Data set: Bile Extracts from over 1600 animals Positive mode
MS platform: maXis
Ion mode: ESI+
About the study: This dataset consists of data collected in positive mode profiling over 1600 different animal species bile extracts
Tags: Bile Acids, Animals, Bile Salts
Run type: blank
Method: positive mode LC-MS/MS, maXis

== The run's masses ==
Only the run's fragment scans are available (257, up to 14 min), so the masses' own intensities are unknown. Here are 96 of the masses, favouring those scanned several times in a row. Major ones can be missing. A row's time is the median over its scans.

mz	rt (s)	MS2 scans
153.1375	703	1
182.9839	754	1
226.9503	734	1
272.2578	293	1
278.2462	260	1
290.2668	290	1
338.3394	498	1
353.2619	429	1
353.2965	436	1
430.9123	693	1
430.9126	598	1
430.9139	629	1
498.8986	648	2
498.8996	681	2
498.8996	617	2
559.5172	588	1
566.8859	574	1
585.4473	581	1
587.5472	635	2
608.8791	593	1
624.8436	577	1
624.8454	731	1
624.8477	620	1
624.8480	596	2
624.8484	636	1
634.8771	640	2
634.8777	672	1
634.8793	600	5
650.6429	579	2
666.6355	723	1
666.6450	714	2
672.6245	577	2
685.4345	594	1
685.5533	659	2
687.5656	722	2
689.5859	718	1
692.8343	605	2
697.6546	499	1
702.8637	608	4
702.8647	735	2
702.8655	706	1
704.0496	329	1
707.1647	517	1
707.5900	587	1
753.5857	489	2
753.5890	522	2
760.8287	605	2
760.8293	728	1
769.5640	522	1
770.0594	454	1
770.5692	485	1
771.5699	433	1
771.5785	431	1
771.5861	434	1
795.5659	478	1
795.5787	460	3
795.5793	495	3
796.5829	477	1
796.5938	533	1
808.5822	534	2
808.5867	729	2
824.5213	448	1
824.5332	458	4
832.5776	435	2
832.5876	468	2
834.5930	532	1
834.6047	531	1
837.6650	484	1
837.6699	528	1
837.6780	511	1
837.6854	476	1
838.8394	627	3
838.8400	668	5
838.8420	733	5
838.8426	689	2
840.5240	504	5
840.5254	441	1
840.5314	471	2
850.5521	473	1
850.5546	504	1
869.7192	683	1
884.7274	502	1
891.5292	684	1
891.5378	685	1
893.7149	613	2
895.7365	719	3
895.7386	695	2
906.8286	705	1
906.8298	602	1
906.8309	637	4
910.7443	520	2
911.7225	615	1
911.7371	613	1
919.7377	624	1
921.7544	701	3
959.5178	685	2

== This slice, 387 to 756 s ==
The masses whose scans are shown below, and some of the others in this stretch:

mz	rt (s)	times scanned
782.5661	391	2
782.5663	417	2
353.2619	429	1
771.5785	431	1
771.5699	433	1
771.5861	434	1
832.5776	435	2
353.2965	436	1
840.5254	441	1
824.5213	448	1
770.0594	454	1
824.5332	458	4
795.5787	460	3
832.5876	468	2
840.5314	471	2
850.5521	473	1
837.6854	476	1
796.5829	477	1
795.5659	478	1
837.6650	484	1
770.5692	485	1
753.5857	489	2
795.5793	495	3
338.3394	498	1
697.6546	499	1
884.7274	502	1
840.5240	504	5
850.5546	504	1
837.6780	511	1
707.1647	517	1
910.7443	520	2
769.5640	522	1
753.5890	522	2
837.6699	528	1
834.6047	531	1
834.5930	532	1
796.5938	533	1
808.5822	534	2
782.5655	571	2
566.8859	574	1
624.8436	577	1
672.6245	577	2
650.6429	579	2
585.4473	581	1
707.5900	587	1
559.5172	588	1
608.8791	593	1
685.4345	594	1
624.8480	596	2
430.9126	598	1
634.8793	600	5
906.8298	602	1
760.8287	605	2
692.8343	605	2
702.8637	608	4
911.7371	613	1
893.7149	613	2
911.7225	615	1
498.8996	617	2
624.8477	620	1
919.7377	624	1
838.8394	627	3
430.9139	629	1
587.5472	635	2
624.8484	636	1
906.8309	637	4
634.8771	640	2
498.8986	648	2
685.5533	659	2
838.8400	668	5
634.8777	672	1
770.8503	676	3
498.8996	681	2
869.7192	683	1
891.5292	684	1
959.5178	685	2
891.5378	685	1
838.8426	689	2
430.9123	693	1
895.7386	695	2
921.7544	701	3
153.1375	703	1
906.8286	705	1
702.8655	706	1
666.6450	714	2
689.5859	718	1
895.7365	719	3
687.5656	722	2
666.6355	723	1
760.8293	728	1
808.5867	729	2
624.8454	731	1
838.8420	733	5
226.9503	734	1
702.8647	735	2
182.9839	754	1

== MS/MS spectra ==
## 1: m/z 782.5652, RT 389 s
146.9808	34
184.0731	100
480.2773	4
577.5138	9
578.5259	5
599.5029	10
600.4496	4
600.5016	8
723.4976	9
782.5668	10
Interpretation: Composition C42H82NNaO8P+; not identified further. Class: Glycerophospholipids.
Annotated peaks: 782.5668 = C42H82NNaO8P+ precursor | 723.4976 = C39H73NaO8P+ | 146.9808 = C2H5NaO4P+

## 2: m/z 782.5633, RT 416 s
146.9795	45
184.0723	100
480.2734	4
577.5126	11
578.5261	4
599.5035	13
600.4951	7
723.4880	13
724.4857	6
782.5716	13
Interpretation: Composition C42H82NNaO8P+; not identified further. Class: Glycerophospholipids.
Annotated peaks: 782.5716 = C42H82NNaO8P+ precursor | 724.4857 = C38H72NNaO8P+ | 723.4880 = C39H73NaO8P+ | 600.4951 = C36H67NNaO4+

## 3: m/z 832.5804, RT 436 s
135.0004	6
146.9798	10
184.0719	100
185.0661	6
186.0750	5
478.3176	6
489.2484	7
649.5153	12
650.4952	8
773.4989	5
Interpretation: Likely formula C48H82NO8P ([M+H]+, ion C48H83NO8P+). Class: Glycerophospholipids.

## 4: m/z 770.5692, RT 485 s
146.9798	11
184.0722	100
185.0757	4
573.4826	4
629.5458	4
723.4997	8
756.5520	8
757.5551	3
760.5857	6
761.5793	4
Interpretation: Ion formula probably C43H81NO8P+.
Annotated peaks: 756.5520 = C42H79NO8P+

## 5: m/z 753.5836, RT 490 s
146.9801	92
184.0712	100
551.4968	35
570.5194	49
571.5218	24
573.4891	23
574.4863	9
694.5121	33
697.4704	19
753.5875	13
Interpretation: Ion formula probably C41H83N2NaO6P+.
Annotated peaks: 753.5875 = C41H83N2NaO6P+ precursor | 694.5121 = C38H74NNaO6P+

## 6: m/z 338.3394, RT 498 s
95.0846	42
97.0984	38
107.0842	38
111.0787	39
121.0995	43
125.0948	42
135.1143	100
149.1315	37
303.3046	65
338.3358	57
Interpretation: Mass differences fit H2O + NH3 to 303.3046. Formula: undetermined. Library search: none.

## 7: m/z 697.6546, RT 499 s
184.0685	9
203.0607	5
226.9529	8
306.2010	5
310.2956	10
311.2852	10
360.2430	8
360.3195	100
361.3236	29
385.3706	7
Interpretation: Composition C44H86N2NaO2+; not identified further. This ion alone may not settle the call.
Annotated peaks: 360.3195 = C22H43NNaO+

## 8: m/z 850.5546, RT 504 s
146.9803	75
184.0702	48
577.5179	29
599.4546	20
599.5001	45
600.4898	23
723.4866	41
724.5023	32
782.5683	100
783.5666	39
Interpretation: Ion formula probably C45H82NNaO10P+. This ion alone may not settle the call.
Annotated peaks: 146.9803 = C2H5NaO4P+

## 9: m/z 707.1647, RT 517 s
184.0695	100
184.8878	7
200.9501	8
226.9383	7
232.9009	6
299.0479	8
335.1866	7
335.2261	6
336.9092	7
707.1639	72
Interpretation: Reads as siloxane background ion. This scan alone may not settle the call.

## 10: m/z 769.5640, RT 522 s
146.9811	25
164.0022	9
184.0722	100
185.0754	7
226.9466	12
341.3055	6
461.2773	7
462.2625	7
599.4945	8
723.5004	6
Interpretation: A weak lead: SM 36:1;O2, C41H83N2O6P, [M+K]+. This ion alone may not settle the call.

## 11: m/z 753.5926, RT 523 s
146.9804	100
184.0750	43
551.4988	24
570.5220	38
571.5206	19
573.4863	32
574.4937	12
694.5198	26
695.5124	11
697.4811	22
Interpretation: Appears at about the same time as scan 10, and the two masses fit one molecule, C41H83N2O6P, as [M+K]+ there and [M+Na]+ here. Likely the lipid SM 36:1;O2 (C41H83N2O6P, [M+Na]+). This scan alone may not settle the call.
Annotated peaks: 695.5124 = C37H73N2NaO6P+ | 694.5198 = C38H74NNaO6P+

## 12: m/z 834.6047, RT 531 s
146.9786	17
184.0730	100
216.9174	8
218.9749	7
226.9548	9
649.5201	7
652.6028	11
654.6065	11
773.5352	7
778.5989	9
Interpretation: Likely the lipid PC 40:6 (C48H84NO8P, [M+H]+). This scan alone may not settle the call.
Annotated peaks: 652.6028 = C44H78NO2+

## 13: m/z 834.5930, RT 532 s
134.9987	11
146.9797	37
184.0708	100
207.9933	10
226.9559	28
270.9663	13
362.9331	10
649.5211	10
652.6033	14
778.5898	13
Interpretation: Ion formula probably C48H85NO8P+.

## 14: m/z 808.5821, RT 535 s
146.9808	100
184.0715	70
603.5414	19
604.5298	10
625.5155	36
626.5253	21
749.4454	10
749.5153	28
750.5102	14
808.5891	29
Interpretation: Ion formula probably C46H83NO8P+. This scan alone may not settle the call.
Annotated peaks: 808.5891 = C46H83NO8P+ precursor | 750.5102 = C42H73NO8P+ | 749.5153 = C43H74O8P+ | 604.5298 = C38H70NO4+

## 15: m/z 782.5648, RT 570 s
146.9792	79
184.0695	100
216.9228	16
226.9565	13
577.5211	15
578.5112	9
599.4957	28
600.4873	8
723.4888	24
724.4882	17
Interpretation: Ion formula probably C42H82NNaO8P+. Class: Glycerophospholipids.
Annotated peaks: 724.4882 = C38H72NNaO8P+ | 723.4888 = C39H73NaO8P+

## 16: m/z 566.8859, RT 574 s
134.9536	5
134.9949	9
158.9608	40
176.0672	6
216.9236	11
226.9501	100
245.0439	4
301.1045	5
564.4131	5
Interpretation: Reads as salt cluster ion. This scan alone may not settle the call.

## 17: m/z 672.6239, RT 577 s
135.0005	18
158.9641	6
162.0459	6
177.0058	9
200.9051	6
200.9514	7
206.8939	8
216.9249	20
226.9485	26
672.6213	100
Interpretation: Reads as inorganic or metal-containing ion. This scan alone may not settle the call.

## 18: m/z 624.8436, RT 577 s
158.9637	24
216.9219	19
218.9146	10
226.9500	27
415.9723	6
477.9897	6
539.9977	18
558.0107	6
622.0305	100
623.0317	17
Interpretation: Reads as inorganic or metal-containing ion. This scan alone may not settle the call.

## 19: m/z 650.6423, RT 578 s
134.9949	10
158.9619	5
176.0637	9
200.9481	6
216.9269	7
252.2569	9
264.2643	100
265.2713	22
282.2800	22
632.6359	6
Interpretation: Ion formula probably C42H84NO3+. This scan alone may not settle the call. Some main peaks are unassigned, so the spectrum may be mixed.

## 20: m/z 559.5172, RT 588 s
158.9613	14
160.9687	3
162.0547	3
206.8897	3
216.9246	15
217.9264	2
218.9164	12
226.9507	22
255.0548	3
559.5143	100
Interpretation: Reads as inorganic or metal-containing ion.

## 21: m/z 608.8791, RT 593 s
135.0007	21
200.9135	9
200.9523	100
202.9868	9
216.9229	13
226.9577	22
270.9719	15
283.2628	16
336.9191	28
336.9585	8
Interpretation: Reads as inorganic or metal-containing ion. This scan alone may not settle the call.

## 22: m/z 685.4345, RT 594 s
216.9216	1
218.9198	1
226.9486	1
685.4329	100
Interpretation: Composition C42H63NaO4P+; not identified further. This ion alone may not settle the call.

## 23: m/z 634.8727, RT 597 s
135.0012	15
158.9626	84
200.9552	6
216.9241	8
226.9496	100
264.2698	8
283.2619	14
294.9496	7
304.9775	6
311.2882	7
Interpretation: Reads as salt cluster ion. This scan alone may not settle the call.

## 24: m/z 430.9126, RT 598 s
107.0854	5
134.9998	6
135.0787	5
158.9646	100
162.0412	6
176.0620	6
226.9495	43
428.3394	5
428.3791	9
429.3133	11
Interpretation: Reads as salt cluster ion.

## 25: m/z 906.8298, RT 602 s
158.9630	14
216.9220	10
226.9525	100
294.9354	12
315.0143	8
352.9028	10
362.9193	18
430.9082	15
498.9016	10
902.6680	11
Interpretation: Reads as salt cluster ion. This scan alone may not settle the call.

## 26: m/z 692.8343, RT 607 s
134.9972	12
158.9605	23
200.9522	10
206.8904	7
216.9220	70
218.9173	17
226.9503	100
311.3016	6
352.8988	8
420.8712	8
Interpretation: Reads as inorganic or metal-containing ion.

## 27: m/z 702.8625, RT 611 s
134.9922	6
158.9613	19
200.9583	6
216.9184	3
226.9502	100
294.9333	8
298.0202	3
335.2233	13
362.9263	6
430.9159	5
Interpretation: Reads as salt cluster ion. This scan alone may not settle the call.

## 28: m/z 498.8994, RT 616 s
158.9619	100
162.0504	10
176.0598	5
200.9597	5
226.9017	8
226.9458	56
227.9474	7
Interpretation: Reads as salt cluster ion.

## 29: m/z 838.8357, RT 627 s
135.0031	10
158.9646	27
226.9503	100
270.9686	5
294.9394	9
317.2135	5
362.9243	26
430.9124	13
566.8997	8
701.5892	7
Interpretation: Reads as salt cluster ion.

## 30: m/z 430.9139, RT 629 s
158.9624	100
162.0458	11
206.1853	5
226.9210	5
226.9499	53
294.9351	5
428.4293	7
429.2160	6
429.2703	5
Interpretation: Reads as salt cluster ion.

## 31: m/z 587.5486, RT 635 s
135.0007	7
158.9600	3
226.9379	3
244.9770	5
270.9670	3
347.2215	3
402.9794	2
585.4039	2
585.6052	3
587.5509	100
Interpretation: Reads as inorganic or metal-containing ion. This scan alone may not settle the call.

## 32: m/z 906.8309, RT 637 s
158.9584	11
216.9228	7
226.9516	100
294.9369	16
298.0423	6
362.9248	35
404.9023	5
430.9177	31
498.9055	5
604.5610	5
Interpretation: Reads as salt cluster ion. This scan alone may not settle the call.

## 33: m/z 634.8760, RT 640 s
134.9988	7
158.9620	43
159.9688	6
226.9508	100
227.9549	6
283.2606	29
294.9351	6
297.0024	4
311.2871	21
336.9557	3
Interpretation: Reads as salt cluster ion.

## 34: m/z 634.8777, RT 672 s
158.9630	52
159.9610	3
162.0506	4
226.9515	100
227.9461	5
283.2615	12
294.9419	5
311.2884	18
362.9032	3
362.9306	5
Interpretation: Reads as salt cluster ion.

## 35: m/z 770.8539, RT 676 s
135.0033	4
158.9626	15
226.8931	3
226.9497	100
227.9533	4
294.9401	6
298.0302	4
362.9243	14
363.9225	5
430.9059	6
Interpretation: Reads as salt cluster ion. This scan alone may not settle the call.

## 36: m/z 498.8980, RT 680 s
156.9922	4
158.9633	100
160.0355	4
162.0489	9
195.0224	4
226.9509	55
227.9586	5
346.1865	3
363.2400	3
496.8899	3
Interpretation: Reads as salt cluster ion.

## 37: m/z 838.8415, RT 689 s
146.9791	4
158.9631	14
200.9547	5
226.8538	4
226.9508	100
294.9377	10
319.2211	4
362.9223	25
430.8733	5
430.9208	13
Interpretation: Reads as salt cluster ion.

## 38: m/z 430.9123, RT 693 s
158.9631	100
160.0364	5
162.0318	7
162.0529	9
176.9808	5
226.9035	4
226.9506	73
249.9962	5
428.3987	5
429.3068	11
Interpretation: Reads as salt cluster ion.

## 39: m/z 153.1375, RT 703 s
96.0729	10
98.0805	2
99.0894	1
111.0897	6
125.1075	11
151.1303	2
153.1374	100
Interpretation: Composition C9H17N2+; not identified further.

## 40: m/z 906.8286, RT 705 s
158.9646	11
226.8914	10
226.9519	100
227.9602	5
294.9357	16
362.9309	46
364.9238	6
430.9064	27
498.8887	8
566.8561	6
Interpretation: Reads as salt cluster ion. This scan alone may not settle the call.

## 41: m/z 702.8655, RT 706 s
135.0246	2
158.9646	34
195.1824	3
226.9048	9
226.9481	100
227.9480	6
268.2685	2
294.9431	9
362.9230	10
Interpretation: Reads as salt cluster ion.

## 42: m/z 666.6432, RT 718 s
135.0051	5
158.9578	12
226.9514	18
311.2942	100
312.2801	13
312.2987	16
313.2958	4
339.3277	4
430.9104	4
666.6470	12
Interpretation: [M]+ of C42H84NO4; a weak lead is dimethylbis[2-(octadecanoyloxy)ethyl]azanium, CCCCCCCCCCCCCCCCCC(=O)OCC[N+](C)(C)CCOC(=O)CCCCCCCCCCCCCCCCC or something close to it.
Annotated peaks: 311.2942 = C20H39O2+

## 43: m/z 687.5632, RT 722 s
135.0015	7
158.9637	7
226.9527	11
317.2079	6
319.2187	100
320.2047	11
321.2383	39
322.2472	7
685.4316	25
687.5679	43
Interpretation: Ion formula probably C45H76NaO3+. This scan alone may not settle the call. Some main peaks are unassigned, so the spectrum may be mixed.

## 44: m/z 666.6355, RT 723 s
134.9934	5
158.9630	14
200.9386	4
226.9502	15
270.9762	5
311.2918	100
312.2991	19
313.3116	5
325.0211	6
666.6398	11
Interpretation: Ion formula probably C42H84NO4+. This scan alone may not settle the call.
Annotated peaks: 666.6398 = C42H84NO4+ precursor | 313.3116 = C20H41O2+ | 311.2918 = C20H39O2+

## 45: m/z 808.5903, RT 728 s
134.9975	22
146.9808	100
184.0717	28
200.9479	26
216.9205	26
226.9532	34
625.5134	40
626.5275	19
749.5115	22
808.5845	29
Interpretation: Ion formula probably C46H83NO8P+. This scan alone may not settle the call.

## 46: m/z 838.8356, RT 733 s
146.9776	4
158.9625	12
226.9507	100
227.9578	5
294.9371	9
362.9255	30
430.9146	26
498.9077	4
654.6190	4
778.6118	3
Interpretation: Reads as salt cluster ion.

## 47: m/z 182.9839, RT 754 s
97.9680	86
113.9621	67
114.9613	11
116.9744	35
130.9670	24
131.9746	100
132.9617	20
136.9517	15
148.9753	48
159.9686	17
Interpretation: Reads as inorganic or metal-containing ion.

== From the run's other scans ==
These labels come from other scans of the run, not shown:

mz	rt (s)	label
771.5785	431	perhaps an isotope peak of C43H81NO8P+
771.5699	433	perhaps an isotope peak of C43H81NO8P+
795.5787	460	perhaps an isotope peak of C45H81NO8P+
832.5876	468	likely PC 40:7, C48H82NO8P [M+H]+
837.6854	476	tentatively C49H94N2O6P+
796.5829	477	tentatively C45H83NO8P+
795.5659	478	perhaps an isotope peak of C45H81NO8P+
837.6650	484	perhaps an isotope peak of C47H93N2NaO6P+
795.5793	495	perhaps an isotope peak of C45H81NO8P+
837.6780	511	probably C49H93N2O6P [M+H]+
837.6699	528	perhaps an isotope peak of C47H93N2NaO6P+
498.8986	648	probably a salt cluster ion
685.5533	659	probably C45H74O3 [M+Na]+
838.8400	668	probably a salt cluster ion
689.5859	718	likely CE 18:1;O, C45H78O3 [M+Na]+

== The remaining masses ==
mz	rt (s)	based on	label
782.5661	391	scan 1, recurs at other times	C42H82NNaO8P+ (perhaps background, or a peak's tail)
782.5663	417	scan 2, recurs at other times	C42H82NNaO8P+ (perhaps background, or a peak's tail)
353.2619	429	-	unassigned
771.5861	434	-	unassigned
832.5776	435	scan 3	probably C48H82NO8P [M+H]+
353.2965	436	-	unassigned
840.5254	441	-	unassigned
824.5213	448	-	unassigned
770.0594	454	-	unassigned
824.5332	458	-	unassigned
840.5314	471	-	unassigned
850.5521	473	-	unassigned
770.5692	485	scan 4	tentatively C43H81NO8P+
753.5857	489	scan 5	tentatively C41H83N2NaO6P+
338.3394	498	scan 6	unassigned
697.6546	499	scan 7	probably C44H86N2NaO2+
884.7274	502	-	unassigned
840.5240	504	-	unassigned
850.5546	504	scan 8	tentatively C45H82NNaO10P+
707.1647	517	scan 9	probably a siloxane background ion
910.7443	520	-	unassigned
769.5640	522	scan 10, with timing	probably [M+K]+ of the molecule that gives 753.5890 (likely SM 36:1;O2)
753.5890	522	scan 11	likely SM 36:1;O2, C41H83N2O6P [M+Na]+
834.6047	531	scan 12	likely PC 40:6, C48H84NO8P [M+H]+
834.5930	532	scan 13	tentatively C48H85NO8P+
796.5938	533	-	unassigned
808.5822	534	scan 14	tentatively C46H83NO8P+
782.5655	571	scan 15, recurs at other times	tentatively C42H82NNaO8P+ (perhaps background, or a peak's tail)
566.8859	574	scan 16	probably a salt cluster ion
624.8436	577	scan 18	probably an inorganic or metal-containing ion
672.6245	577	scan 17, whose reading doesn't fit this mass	unassigned
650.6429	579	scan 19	tentatively C42H84NO3+ (the spectrum may be mixed)
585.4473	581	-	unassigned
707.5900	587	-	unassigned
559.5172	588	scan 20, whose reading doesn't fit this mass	unassigned
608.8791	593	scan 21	probably an inorganic or metal-containing ion
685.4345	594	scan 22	probably C42H63NaO4P+
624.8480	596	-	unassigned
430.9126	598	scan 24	probably a salt cluster ion
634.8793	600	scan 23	probably a salt cluster ion
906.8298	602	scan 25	probably a salt cluster ion
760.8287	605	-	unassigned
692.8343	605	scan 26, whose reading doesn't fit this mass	unassigned
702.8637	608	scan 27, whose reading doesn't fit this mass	unassigned
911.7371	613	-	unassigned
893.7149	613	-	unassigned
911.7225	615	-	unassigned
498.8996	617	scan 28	probably a salt cluster ion
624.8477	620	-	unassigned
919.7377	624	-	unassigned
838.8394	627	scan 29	probably a salt cluster ion
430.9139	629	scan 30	probably a salt cluster ion
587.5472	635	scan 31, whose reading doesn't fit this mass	unassigned
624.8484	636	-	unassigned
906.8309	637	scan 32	probably a salt cluster ion
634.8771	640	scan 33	probably a salt cluster ion
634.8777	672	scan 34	probably a salt cluster ion
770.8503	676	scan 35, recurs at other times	probably a salt cluster ion (perhaps background, or a peak's tail)
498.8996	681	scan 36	probably a salt cluster ion
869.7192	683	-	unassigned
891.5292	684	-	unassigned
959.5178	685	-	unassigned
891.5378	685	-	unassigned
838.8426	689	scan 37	probably a salt cluster ion
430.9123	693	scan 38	probably a salt cluster ion
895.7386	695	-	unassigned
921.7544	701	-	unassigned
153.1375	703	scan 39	probably C9H17N2+
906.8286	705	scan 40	probably a salt cluster ion
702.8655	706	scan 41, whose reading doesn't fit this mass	unassigned
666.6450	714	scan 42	tentatively dimethylbis[2-(octadecanoyloxy)ethyl]azanium or an isomer, C42H84NO4 [M]+, usually a lab contaminant
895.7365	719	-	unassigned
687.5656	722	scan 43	tentatively C45H76NaO3+ (the spectrum may be mixed)
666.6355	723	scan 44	tentatively C42H84NO4+
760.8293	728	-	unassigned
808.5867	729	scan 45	tentatively C46H83NO8P+
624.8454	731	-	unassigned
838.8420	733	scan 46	probably a salt cluster ion
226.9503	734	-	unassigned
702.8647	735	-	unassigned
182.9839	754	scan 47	probably an inorganic or metal-containing ion

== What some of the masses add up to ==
- At 522 s, 2 masses probably come from one molecule, likely SM 36:1;O2 (C41H83N2O6P): 753.5890 [M+Na]+ and 769.5640 [M+K]+.